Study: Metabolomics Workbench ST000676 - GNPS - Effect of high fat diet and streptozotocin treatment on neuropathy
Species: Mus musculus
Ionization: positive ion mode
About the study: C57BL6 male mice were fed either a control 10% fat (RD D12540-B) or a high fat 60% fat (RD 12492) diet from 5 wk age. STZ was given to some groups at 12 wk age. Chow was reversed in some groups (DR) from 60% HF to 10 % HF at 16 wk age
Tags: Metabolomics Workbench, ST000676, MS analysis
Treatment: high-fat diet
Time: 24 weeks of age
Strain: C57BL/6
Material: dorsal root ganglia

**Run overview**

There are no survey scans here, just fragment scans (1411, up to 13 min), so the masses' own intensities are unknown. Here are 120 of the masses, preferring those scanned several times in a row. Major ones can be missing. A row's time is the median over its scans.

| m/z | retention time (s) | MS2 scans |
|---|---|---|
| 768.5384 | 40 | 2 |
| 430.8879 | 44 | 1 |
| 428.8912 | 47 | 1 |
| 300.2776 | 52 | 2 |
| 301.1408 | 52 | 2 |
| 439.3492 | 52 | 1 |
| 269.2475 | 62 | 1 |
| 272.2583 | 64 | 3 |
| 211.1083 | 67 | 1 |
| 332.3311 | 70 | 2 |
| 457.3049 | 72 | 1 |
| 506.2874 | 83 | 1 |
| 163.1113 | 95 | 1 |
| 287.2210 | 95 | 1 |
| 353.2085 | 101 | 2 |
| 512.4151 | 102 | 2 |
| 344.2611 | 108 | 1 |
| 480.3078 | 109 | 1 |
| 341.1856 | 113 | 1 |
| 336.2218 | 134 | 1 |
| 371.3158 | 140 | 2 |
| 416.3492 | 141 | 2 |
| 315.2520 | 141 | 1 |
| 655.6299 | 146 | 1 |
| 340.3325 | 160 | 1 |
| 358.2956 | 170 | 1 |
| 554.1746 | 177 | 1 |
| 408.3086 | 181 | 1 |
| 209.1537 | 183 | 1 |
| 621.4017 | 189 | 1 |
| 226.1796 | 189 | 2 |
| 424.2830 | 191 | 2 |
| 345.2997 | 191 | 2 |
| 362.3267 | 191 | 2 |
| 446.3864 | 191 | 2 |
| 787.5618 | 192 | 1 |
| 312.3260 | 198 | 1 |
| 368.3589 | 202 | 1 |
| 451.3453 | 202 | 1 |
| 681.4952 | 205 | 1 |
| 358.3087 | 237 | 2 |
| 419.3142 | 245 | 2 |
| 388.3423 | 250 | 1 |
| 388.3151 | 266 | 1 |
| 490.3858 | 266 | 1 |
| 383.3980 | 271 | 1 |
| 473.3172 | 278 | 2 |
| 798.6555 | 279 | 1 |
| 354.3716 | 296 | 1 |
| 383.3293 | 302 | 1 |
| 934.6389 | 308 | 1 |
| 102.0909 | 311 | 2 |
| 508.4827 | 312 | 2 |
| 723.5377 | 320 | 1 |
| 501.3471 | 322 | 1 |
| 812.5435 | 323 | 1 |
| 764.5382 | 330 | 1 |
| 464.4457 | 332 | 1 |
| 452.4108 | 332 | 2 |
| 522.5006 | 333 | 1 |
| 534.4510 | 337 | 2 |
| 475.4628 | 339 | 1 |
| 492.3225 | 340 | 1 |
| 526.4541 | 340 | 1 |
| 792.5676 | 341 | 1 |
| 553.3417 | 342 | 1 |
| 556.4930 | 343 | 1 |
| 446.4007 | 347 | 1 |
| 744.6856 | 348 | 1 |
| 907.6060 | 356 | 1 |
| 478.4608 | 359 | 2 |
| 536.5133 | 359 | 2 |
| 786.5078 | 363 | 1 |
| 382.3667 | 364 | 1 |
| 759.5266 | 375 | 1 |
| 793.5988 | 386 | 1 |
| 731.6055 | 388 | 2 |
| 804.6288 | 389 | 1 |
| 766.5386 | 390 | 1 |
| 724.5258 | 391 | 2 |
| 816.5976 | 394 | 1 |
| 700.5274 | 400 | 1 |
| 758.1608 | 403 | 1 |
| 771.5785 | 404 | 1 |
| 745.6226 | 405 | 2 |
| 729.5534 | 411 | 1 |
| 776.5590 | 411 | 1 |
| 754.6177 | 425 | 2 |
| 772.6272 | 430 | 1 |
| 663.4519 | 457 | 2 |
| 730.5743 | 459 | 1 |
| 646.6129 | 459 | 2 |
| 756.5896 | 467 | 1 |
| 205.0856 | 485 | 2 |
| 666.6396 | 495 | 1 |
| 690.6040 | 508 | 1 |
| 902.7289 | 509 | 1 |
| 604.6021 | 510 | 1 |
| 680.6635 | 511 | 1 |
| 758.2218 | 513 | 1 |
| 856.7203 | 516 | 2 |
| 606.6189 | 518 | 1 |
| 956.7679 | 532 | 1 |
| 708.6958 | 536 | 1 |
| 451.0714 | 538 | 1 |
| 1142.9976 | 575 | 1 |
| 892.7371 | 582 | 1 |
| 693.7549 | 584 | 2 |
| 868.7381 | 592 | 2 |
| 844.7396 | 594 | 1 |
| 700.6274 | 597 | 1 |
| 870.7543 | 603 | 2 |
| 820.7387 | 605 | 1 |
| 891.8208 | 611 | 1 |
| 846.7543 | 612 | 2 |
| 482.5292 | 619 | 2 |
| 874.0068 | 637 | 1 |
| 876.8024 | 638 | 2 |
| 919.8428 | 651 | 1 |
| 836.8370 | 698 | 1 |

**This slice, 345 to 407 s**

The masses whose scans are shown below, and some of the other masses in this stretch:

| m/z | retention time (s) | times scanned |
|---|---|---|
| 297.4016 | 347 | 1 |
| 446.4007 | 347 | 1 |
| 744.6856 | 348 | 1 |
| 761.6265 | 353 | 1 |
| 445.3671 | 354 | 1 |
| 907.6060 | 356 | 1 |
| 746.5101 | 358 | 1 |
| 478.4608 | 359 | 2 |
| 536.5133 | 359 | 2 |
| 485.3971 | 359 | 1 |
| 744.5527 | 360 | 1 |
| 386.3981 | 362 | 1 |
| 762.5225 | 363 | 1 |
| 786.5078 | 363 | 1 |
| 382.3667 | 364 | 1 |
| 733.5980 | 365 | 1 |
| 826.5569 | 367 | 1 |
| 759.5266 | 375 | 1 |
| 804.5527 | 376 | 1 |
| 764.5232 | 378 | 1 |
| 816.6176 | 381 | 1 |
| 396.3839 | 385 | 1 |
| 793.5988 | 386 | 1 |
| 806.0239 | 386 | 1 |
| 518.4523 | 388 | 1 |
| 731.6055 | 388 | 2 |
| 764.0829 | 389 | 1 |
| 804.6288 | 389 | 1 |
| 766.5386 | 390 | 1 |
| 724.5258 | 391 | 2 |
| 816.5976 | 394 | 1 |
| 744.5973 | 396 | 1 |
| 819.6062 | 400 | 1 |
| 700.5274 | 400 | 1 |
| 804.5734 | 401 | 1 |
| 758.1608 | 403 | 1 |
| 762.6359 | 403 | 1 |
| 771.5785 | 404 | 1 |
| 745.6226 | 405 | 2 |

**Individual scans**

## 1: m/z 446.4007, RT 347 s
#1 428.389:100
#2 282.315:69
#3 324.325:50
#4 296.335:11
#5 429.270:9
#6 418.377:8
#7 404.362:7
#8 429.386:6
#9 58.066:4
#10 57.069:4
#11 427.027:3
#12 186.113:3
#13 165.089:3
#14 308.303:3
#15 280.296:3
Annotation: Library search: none. Candidate ion formulas, none certain: C29H52NO2+ 0.88; C26H56NO2S+ 0.12. If right, neutral C29H51NO2, [M+H]+. If C29H52NO2+: fragments: 428.389 C29H50NO+, 324.325 C21H42NO+, 282.315 C19H40N+, 58.066 C3H8N+. Precursor loses H2O to 428.389.

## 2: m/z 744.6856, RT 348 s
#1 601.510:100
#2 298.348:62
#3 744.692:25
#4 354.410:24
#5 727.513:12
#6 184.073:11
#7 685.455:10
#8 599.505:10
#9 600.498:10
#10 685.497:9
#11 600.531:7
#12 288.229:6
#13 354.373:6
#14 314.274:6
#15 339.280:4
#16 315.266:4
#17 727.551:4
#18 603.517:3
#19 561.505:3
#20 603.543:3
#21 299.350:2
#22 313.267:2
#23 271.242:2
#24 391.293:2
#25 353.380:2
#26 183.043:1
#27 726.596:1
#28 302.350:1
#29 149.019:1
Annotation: Tentative composition C48H90NO4+.

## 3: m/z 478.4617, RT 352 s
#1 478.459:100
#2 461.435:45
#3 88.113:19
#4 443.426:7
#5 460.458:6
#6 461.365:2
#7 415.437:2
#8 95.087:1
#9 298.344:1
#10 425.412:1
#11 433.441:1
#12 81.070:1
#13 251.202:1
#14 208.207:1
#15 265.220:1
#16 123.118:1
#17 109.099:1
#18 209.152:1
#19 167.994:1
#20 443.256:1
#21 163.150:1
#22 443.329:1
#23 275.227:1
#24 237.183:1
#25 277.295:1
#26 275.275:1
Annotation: Precursor ion composition C31H60NO2+; no structure assigned.
Peaks: 88.113 C5H14N+; 443.426 C31H55O+; 461.435 C31H57O2+; 478.459 precursor

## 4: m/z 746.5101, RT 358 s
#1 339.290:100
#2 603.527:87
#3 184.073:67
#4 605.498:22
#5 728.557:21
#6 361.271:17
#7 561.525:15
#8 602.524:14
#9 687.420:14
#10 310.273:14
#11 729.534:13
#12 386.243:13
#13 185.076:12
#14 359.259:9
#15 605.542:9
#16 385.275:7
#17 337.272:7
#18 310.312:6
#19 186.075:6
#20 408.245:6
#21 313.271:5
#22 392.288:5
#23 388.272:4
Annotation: Tentative composition C43H73NO7P+. Confidence 0.52.
Peaks: 184.073 C5H15NO4P+; 310.273 C19H36NO2+; 310.312 C20H40NO+; 337.272 C21H37O3+; 339.290 C21H39O3+; 359.259 C23H35O3+; 361.271 C23H37O3+; 385.275 C25H37O3+; 386.243 C20H37NO4P+; 561.525 C37H69O3+; 602.524 C39H70O4+•

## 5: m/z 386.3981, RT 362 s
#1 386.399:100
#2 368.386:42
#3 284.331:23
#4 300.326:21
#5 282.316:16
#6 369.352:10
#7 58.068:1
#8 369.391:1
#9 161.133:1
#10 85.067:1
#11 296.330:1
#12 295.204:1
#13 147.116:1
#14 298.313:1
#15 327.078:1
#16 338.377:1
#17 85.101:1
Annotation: Ion formula C24H52NO2+; adduct and structure open. Confidence 0.99.
Peaks: 282.316 C19H40N+; 284.331 C19H42N+; 300.326 C19H42NO+; 368.386 C24H50NO+; 386.399 precursor

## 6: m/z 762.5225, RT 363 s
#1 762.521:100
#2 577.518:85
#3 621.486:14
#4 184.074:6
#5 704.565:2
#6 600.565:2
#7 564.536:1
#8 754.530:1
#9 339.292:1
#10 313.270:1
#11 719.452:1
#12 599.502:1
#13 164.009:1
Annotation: Tentative composition C40H77NO10P+. A better scan would help confirm this. Confidence 0.72.
Peaks: 184.074 C5H15NO4P+; 577.518 C37H69O4+; 621.486 C34H70O7P+; 762.521 precursor

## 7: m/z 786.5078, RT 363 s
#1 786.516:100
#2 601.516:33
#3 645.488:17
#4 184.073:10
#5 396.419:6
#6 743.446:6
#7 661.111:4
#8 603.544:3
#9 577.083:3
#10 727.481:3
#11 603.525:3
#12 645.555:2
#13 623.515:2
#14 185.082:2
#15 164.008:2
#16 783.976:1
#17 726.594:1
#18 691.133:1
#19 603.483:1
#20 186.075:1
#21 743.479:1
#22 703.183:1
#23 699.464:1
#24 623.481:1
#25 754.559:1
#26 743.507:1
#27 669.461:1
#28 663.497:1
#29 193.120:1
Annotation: Formula only (level 4): ion C45H73NO8P+; adduct uncertain.
Peaks: 184.073 C5H15NO4P+; 396.419 C26H54NO+; 601.516 C39H69O4+; 645.488 C43H65O4+; 743.446 C42H66NO8P+•

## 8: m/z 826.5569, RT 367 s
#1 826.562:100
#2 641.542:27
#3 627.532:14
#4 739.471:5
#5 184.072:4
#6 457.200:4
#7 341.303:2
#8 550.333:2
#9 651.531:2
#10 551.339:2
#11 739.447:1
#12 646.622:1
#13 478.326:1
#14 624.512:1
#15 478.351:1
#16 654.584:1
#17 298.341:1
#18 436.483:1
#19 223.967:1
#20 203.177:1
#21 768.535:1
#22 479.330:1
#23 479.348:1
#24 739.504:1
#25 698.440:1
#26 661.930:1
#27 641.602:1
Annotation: Tentative composition C45H81NO10P+. Confidence 0.83.
Peaks: 341.303 C21H41O3+; 457.200 C22H34O8P+; 478.326 C24H49NO6P+; 627.532 C41H71O4+; 826.562 precursor

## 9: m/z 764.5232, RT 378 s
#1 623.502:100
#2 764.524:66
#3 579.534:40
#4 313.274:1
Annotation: Ion formula C43H75NO8P+; adduct and structure open. Confidence 0.98.
Peaks: 579.534 C37H71O4+; 623.502 C41H67O4+; 764.524 precursor

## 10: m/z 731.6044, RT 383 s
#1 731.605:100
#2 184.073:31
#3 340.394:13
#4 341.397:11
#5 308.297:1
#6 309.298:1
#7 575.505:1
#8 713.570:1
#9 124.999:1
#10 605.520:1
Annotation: SM 36:1;O2, C41H83N2O6P, [M+H]+; sphingomyelin by its class-specific fragments.
Peaks: 184.073 C5H15NO4P+; 340.394 C23H50N+; 731.605 precursor

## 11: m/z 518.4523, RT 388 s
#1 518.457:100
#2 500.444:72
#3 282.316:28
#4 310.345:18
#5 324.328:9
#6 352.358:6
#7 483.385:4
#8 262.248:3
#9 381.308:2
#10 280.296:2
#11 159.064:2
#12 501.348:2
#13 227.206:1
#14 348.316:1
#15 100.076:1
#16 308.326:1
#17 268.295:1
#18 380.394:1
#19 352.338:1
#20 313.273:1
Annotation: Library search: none. Candidate ion formulas, none certain: C28H60N3O5+ 0.15. Precursor loses H2O to 500.444.

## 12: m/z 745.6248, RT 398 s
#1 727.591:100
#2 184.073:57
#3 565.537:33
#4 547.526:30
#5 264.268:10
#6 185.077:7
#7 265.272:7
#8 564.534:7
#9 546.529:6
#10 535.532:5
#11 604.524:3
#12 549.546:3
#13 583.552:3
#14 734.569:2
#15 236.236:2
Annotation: [M+H]+ of SM 37:1;O2, C42H85N2O6P (rule-based lipid annotation).
Peaks: 184.073 C5H15NO4P+; 264.268 C18H34N+; 547.526 C40H67+; 564.534 C36H70NO3+; 565.537 C40H69O+

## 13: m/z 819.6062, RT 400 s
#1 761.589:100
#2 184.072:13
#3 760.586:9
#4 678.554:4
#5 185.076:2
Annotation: Likely the lipid PC O-40:7 (C48H84NO7P, [M+H]+). The selected precursor is its M+1 isotope peak. Confidence 0.77.

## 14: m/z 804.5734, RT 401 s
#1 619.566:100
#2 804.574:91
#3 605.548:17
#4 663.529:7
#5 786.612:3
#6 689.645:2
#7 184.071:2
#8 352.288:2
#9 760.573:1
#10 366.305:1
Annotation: Fragments are those of a phosphatidylserine. Mass fits PS 37:1, C43H82NO10P, as [M+H]+.
Peaks: 605.548 C39H73O4+; 619.566 C40H75O4+; 663.529 C37H76O7P+; 804.574 precursor

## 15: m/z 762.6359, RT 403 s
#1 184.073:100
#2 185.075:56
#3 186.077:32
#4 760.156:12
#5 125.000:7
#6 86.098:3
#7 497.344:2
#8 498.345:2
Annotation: [M+H]+ of PC O-35:0, C43H88NO7P (rule-based lipid annotation).
Peaks: 125.000 C2H6O4P+; 184.073 C5H15NO4P+

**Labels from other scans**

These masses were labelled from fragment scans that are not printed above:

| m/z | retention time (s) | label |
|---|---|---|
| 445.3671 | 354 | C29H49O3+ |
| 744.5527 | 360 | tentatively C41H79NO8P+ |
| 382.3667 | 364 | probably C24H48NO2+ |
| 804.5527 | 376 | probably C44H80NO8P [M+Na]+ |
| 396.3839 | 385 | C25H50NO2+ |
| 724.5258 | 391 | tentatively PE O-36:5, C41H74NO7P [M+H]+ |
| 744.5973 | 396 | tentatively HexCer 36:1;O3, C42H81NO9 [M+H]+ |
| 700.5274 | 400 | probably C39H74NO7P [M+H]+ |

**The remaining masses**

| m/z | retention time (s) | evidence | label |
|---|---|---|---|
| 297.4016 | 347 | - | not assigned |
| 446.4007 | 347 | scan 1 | not assigned |
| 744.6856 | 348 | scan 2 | tentatively C48H90NO4+ |
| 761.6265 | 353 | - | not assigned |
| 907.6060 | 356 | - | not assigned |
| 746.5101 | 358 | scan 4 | tentatively C43H73NO7P+ |
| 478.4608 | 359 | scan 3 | C31H60NO2+ |
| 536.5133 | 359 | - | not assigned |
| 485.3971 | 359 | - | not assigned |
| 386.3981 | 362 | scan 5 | C24H52NO2+ |
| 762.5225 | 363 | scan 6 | tentatively C40H77NO10P+ |
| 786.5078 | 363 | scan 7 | C45H73NO8P+ |
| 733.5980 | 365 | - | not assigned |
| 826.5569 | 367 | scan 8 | tentatively C45H81NO10P+ |
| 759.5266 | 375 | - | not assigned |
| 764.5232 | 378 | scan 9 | C43H75NO8P+ |
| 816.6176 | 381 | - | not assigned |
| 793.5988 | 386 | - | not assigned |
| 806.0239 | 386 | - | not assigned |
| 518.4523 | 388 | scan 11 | not assigned |
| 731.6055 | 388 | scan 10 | SM 36:1;O2, C41H83N2O6P [M+H]+ |
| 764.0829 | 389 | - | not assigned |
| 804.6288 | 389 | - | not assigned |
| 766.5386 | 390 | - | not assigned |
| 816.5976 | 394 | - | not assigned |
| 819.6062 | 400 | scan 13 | perhaps an isotope peak of C48H85NO7P+ |
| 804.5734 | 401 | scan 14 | PS 37:1, C43H82NO10P [M+H]+ |
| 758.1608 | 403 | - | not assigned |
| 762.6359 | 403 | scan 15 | PC O-35:0, C43H88NO7P [M+H]+ |
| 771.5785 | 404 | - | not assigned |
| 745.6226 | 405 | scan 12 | SM 37:1;O2, C42H85N2O6P [M+H]+ |